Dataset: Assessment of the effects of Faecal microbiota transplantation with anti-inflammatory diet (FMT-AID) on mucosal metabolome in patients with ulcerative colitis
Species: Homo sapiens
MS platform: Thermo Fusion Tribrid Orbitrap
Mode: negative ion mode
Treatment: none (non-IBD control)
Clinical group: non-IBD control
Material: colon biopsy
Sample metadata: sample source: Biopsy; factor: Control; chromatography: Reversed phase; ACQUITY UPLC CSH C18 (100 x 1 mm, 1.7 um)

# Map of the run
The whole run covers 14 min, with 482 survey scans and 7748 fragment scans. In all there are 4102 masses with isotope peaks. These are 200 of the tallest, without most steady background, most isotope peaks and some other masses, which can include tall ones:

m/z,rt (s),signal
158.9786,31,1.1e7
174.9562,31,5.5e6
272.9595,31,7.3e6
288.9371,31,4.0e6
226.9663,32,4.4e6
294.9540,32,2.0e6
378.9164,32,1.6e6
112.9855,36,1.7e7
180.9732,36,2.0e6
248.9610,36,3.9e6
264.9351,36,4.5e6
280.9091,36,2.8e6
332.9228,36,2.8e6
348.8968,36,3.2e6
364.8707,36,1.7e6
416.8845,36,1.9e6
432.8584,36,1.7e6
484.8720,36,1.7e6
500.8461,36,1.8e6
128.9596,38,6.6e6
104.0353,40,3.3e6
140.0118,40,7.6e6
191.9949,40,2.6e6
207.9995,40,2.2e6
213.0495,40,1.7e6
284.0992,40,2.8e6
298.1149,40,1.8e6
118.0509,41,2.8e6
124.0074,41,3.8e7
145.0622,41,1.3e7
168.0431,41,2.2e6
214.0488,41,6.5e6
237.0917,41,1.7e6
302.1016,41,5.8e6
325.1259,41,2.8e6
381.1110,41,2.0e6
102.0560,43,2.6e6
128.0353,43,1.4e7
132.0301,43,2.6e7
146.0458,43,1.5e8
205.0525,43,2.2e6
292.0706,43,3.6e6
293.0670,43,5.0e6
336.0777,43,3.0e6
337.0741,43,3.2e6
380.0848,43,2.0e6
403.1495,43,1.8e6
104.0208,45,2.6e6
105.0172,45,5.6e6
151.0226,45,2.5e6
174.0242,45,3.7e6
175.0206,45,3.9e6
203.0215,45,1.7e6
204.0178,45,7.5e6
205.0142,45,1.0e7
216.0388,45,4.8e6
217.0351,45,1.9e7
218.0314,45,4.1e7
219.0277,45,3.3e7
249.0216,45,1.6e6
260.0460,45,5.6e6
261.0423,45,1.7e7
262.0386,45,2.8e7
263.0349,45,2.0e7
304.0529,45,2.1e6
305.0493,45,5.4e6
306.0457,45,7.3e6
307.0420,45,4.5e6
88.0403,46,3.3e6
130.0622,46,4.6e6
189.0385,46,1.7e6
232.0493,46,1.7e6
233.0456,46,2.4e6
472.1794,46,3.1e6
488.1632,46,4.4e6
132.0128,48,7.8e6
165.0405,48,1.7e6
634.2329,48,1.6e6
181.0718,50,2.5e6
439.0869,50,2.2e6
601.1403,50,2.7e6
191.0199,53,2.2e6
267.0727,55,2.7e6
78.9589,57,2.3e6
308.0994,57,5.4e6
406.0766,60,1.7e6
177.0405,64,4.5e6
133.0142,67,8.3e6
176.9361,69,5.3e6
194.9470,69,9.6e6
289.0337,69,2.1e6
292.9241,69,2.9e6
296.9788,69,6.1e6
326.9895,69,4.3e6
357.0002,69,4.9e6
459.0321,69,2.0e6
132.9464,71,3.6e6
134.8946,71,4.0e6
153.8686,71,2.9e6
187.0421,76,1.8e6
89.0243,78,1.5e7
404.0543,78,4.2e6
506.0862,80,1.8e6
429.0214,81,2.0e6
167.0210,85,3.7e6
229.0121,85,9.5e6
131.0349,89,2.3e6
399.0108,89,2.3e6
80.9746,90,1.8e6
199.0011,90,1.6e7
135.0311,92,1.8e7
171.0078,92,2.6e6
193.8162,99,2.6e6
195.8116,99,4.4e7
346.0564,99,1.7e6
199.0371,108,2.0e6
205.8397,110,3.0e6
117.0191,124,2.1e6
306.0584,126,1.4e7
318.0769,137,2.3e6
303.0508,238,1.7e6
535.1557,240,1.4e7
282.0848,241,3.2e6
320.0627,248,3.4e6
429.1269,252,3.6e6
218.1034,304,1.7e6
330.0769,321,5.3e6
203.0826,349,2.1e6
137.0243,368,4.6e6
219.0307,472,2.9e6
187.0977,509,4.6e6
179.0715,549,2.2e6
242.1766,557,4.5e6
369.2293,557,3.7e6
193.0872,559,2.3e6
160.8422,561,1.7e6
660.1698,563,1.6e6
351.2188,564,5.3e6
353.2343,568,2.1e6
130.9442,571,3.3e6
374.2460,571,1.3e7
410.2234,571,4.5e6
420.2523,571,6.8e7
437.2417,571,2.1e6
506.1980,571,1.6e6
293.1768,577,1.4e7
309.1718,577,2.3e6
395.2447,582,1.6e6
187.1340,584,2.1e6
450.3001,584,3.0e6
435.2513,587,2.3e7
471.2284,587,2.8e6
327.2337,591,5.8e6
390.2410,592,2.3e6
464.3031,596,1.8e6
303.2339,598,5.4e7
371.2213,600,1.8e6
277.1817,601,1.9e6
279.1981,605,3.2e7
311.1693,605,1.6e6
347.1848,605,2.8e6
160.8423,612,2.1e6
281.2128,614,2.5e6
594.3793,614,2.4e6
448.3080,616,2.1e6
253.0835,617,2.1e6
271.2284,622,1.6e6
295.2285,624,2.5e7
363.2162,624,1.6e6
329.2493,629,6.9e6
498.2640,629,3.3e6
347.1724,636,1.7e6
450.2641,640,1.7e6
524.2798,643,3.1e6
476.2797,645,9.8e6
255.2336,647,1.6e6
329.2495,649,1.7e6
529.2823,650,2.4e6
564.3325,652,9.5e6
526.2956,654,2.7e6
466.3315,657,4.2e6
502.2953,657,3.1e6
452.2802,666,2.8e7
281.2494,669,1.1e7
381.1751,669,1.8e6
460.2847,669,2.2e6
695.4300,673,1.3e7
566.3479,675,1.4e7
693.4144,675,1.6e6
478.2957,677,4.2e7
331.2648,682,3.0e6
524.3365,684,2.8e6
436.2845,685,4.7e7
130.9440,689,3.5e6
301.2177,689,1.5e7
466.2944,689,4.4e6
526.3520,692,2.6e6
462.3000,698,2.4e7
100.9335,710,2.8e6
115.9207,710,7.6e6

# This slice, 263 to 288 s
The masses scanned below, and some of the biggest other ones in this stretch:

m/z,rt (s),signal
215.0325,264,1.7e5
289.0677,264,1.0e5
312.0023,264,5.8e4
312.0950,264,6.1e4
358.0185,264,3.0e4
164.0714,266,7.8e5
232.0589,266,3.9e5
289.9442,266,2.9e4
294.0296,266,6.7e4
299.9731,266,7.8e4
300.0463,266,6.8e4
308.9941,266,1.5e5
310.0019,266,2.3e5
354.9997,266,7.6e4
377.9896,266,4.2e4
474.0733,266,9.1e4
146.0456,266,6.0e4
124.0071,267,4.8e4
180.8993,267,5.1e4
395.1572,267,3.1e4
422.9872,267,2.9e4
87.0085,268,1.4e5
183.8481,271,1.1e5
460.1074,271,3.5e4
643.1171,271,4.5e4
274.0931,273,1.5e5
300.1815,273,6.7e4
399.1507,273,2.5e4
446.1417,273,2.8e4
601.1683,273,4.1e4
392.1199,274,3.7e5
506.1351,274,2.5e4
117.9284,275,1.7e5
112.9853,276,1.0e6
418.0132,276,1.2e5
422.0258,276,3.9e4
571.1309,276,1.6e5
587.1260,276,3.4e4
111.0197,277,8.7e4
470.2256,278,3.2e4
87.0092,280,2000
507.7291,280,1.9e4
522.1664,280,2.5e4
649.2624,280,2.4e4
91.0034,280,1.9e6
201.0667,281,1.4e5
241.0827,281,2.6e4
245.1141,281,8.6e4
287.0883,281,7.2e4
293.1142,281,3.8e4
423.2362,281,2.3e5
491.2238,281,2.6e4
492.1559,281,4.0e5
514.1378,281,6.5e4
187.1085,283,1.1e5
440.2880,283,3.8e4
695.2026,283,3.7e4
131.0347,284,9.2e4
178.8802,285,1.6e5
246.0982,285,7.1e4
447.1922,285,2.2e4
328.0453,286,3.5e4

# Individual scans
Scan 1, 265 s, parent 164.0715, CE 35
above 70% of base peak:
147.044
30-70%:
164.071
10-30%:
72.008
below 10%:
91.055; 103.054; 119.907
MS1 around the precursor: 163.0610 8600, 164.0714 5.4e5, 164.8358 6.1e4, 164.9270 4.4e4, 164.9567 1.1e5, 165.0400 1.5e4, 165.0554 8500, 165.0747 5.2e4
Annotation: The ion is C9H10NO2-. Likely class: Carboxylic acids and derivatives.
Peak assignments:
- 72.008 = C2H2NO2- (loss of C7H8)
- 147.044 = C9H7O2- (loss of NH3)
- 164.071 = C9H10NO2- precursor

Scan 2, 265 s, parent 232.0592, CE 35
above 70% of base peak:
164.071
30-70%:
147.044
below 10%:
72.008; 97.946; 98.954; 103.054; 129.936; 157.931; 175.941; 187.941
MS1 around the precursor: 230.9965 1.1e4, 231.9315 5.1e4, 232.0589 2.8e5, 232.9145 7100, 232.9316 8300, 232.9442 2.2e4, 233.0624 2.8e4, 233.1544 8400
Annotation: Likely Phenylalanine, NC(Cc1ccccc1)C(=O)O (C9H11NO2, [M-H+HCOONa]-). This ion alone may not settle the call.
Peak assignments:
- 72.008 = C2H2NO2-
- 147.044 = C9H7O2- (loss of CH4NNaO2)
- 164.071 = C9H10NO2- (loss of CHNaO2)

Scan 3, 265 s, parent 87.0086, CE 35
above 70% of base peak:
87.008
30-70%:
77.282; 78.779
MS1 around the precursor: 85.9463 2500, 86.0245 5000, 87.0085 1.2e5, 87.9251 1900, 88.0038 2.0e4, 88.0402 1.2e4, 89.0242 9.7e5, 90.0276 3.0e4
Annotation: The ion is C3H3O3-. Possibly formed in the source.

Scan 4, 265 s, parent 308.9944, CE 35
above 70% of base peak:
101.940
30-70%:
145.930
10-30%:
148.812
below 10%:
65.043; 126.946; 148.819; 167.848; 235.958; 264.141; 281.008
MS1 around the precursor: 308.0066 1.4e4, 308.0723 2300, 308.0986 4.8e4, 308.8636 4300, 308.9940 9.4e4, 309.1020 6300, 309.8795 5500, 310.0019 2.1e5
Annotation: Reads as inorganic or metal-containing ion. This scan alone may not settle the call.

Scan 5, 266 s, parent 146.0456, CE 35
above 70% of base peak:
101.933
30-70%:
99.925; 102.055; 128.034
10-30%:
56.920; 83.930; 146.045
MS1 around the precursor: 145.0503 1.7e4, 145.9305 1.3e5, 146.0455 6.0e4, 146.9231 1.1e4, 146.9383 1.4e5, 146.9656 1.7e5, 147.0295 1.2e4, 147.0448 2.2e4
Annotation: Neutral losses: H2O to 128.034, CO2 to 102.055. The spectrum may be mixed.

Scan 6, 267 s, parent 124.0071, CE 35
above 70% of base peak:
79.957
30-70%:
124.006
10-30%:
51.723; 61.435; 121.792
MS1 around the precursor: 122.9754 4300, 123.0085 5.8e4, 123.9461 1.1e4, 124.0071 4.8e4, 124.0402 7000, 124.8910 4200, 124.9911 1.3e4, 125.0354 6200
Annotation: C2H6NO3S-; most likely C2H7NO3S as [M-H]-. No structure assigned. This scan alone may not settle the call.
Chance of each structure for C2H7NO3S [M-H]-:
- Taurine, NCCS(=O)(=O)O 0.46
- dimethylsulfamic acid, CN(C)S(=O)(=O)O 0.03
- ethylsulfamic acid, CCNS(=O)(=O)O 0.03
- none of these 0.48

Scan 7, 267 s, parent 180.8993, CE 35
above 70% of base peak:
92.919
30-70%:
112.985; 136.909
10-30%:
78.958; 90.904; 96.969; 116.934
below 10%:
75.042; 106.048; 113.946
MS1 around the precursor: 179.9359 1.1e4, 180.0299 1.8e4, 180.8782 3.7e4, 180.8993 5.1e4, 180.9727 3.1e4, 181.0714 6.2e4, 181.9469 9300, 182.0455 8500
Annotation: Reads as inorganic or metal-containing ion. The spectrum may be mixed.

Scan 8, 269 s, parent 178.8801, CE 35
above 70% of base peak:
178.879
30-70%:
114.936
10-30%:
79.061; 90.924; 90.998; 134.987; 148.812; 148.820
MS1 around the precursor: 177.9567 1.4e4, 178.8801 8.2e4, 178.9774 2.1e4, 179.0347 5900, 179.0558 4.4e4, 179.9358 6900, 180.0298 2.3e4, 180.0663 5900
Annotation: Reads as inorganic or metal-containing ion. The spectrum may be mixed.

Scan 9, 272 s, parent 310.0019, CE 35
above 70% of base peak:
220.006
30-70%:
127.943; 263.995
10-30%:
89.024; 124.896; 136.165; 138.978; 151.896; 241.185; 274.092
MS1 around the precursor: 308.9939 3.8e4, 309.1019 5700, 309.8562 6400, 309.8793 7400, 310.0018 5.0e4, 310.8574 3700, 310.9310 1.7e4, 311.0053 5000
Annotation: Neutral losses: CH2O2 to 263.995. Tentative formulas, best first: C6H15ClNO7P2-, score 0.12.

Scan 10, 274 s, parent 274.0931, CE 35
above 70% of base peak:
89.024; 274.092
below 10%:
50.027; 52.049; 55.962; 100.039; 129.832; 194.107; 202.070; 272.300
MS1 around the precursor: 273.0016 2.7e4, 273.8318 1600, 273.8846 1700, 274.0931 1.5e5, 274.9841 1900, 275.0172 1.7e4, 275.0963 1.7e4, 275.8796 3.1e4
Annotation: Tentatively CC(O)=NC1C2OCC(O2)C(O)C1OC(C)C(=O)O (C11H17NO7, [M-H]-).
Chance of each structure for C11H17NO7 [M-H]-:
- CC(O)=NC1C2OCC(O2)C(O)C1OC(C)C(=O)O 0.60
- CC(=O)NC1C2COC(O2)C(O)C1OC(C)C(=O)O 0.06
- none of these 0.34
Peak assignments:
- 89.024 = C3H5O3-
- 100.039 = C4H6NO2-
- 202.070 = C8H12NO5- (loss of C3H4O2)
- 274.092 = C11H16NO7- precursor

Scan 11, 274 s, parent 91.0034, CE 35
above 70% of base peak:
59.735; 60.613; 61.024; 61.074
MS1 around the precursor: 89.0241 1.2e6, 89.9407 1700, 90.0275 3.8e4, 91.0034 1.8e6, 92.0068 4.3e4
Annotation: Reads as inorganic or metal-containing ion. This scan alone may not settle the call.

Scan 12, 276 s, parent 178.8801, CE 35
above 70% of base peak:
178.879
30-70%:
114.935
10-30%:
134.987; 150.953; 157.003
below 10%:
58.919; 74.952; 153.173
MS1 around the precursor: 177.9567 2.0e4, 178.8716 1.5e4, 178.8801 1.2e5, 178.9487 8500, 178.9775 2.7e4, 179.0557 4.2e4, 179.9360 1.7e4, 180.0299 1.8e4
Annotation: Reads as inorganic or metal-containing ion.

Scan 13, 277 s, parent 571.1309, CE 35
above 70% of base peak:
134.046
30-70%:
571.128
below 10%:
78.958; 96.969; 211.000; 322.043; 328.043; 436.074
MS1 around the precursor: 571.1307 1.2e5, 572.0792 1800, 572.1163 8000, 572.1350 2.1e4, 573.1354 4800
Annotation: Tentatively Nc1ccn(C2OC(COP(=O)(O)OC3C(CO)OC(n4cnc5c(N)ncnc54)C3O)C(O)C2O)c(=O)n1 or a related isomer (C19H25N8O11P, [M-H]-). Likely class: Pyrimidine nucleotides.
Chance of each structure for C19H25N8O11P [M-H]-:
- Nc1ccn(C2OC(COP(=O)(O)OC3C(CO)OC(n4cnc5c(N)ncnc54)C3O)C(O)C2O)c(=O)n1 0.28
- CpA, Nc1ccn(C2OC(CO)C(OP(=O)(O)OCC3OC(n4cnc5c(N)ncnc54)C(O)C3O)C2O)c(=O)n1 0.20
- Nc1ccn(C2OC(CO)C(O)C2OP(=O)(O)OCC2OC(n3cnc4c(N)ncnc43)C(O)C2O)c(=O)n1 0.13
- Nc1ccn(C2OC(COP(=O)(O)OC3C(O)C(CO)OC3n3cnc4c(N)ncnc43)C(O)C2O)c(=O)n1 0.07
- none of these 0.32
Peak assignments:
- 78.958 = O3P-
- 96.969 = H2O4P-
- 134.046 = C5H4N5-
- 211.000 = C5H8O7P-
- 571.128 = C19H24N8O11P- precursor

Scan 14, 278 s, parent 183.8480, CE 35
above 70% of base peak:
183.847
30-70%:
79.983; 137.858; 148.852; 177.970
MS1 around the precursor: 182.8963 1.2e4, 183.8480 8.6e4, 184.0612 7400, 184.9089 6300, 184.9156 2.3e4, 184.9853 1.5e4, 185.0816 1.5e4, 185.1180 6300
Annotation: Reads as inorganic or metal-containing ion.

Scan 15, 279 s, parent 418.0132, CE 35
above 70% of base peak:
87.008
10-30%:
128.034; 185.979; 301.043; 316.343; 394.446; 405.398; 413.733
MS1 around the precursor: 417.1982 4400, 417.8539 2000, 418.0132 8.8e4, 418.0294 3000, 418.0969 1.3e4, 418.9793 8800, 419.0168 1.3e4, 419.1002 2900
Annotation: Tentatively Belzutifan, CS(=O)(=O)c1ccc(Oc2cc(F)cc(C#N)c2)c2c1C(O)C(F)C2F (C17H12F3NO4S, [M+Cl]-).
Peak assignments:
- 87.008 = C3H3O3-
- 301.043 = C14H12ClF2O3-

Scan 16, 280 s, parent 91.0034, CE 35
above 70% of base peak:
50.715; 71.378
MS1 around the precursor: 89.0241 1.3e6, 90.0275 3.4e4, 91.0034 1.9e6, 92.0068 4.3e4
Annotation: Reads as inorganic or metal-containing ion. This scan alone may not settle the call.

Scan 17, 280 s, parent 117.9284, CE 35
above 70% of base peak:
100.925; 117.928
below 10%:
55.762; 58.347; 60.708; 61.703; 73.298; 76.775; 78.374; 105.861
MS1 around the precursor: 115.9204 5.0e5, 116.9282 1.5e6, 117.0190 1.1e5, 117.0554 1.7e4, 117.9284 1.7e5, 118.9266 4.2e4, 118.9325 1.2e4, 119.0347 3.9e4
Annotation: Reads as inorganic or metal-containing ion. This scan alone may not settle the call.

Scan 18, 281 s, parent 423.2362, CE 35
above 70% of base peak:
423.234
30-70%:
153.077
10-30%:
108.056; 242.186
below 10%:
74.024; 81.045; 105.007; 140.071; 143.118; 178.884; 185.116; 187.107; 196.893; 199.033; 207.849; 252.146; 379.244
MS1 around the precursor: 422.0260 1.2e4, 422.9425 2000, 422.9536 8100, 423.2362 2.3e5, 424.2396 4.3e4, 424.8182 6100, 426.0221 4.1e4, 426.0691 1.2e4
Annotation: No confident match or formula.

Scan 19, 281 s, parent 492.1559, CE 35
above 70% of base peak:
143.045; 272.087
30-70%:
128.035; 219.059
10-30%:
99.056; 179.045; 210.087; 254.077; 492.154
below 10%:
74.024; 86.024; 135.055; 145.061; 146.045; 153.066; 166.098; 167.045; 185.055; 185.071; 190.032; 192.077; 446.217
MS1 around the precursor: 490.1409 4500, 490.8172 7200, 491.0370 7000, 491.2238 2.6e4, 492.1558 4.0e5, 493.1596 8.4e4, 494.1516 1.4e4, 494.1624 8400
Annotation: No annotation.

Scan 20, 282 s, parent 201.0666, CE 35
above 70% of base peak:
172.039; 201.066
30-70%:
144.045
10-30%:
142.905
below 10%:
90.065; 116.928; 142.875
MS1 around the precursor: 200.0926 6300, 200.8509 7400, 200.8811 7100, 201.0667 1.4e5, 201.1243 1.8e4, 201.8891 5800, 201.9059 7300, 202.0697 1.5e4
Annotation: Tentative composition C11H9N2O2-.
Peak assignments:
- 144.045 = C9H6NO- (loss of C2H3NO)
- 172.039 = C10H6NO2- (loss of CH3N)
- 201.066 = C11H9N2O2- precursor

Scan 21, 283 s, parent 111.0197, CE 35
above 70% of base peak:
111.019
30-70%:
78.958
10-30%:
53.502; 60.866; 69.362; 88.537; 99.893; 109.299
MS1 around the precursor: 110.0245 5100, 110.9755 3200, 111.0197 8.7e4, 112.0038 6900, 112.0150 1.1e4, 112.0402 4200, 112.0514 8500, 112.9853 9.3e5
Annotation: The ion is C4H3N2O2-. Possibly formed in the source. Some main peaks are unassigned, so the spectrum may be mixed.

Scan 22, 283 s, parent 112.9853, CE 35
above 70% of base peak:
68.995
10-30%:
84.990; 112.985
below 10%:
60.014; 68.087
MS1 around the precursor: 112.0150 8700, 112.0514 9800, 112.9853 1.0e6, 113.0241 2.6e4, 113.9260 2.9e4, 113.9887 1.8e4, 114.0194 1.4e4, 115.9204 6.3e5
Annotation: Tentative composition C2F3O2-.
Chance of each structure for C2HF3O2 [M-H]-:
- Trifluoroacetic acid, O=C(O)C(F)(F)F 0.41
- none of these 0.59
Peak assignments:
- 68.995 = CF3- (loss of CO2)
- 84.990 = CF3O- (loss of CO)
- 112.985 = C2F3O2- precursor

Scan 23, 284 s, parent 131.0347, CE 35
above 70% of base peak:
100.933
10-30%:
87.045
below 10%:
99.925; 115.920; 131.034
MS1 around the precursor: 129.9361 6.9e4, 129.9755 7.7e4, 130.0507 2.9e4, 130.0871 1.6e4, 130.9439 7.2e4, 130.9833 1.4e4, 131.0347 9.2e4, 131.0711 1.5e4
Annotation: Tentative composition C5H7O4-. This scan alone may not settle the call. Some main peaks are unassigned, so the spectrum may be mixed. The spectrum may be mixed.

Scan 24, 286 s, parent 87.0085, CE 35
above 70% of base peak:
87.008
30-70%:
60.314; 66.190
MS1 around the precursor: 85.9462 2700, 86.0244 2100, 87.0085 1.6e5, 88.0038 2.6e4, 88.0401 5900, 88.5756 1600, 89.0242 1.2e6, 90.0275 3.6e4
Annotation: Tentative composition C3H3O3-. This scan alone may not settle the call.

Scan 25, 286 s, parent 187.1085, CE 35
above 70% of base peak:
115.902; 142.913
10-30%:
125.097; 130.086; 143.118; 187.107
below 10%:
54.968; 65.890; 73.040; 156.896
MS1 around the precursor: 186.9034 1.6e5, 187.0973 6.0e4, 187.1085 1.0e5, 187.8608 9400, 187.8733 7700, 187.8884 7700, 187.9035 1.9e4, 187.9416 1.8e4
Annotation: C8H15N2O3-; most likely C8H16N2O3 as [M-H]-. No structure assigned. Some main peaks are unassigned, so the spectrum may be mixed. The spectrum may be mixed.

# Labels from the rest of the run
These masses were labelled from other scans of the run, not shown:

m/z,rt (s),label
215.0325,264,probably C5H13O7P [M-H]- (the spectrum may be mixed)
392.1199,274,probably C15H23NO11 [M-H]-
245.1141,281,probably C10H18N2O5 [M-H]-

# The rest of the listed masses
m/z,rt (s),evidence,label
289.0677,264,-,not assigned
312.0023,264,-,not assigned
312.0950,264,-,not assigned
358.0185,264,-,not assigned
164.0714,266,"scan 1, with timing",probably [M-H]- of the molecule that gives 232.0589 (likely Phenylalanine)
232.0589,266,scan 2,"likely Phenylalanine, C9H11NO2 [M-H+HCOONa]-"
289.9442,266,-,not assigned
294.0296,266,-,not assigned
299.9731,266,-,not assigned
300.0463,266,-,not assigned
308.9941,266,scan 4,probably an inorganic or metal-containing ion
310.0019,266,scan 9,not assigned
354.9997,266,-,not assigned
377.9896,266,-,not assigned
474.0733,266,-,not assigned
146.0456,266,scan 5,not assigned
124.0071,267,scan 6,probably C2H7NO3S [M-H]-
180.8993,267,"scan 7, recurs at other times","probably an inorganic or metal-containing ion (perhaps background, or a peak's tail)"
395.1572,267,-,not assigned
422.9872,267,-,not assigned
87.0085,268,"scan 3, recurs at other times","probably C3H3O3- (perhaps background, or a peak's tail)"
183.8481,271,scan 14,probably an inorganic or metal-containing ion
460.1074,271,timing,probably [M-H+HCOONa]- of the molecule that gives 392.1199 (C15H23NO11)
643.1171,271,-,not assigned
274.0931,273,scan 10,"tentatively CC(O)=NC1C2OCC(O2)C(O)C1OC(C)C(=O)O, C11H17NO7 [M-H]-"
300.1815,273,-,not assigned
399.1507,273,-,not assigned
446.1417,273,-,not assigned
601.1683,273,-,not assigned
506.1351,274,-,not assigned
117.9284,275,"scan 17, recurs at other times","probably an inorganic or metal-containing ion (perhaps background, or a peak's tail)"
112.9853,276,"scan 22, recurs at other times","tentatively C2F3O2- (perhaps background, or a peak's tail)"
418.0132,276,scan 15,"tentatively Belzutifan, C17H12F3NO4S [M+Cl]-"
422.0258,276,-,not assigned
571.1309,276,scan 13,"tentatively Nc1ccn(C2OC(COP(=O)(O)OC3C(CO)OC(n4cnc5c(N)ncnc54)C3O)C(O)C2O)c(=O)n1 or an isomer, C19H25N8O11P [M-H]-"
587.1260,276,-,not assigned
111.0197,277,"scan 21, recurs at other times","probably C4H3N2O2- (the spectrum may be mixed) (perhaps background, or a peak's tail)"
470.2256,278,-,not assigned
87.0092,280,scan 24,tentatively C3H3O3-
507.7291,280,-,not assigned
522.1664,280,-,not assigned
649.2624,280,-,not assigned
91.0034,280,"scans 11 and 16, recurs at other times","probably an inorganic or metal-containing ion (perhaps background, or a peak's tail)"
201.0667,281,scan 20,tentatively C11H9N2O2-
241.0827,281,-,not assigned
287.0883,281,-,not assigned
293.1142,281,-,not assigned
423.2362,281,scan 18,not assigned
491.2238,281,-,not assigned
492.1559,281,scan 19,not assigned
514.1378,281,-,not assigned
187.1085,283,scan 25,probably C8H16N2O3 [M-H]- (the spectrum may be mixed)
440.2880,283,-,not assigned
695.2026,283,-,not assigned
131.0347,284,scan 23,tentatively C5H7O4- (the spectrum may be mixed)
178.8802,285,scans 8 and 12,probably an inorganic or metal-containing ion
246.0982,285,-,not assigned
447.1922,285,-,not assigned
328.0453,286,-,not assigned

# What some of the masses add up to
- At 266 s, 2 masses probably come from one molecule, likely Phenylalanine (C9H11NO2): 232.0589 [M-H+HCOONa]- and 164.0714 [M-H]-.
- At 274 s, 2 masses probably come from one molecule, C15H23NO11: 392.1199 [M-H]- and 460.1074 [M-H+HCOONa]-.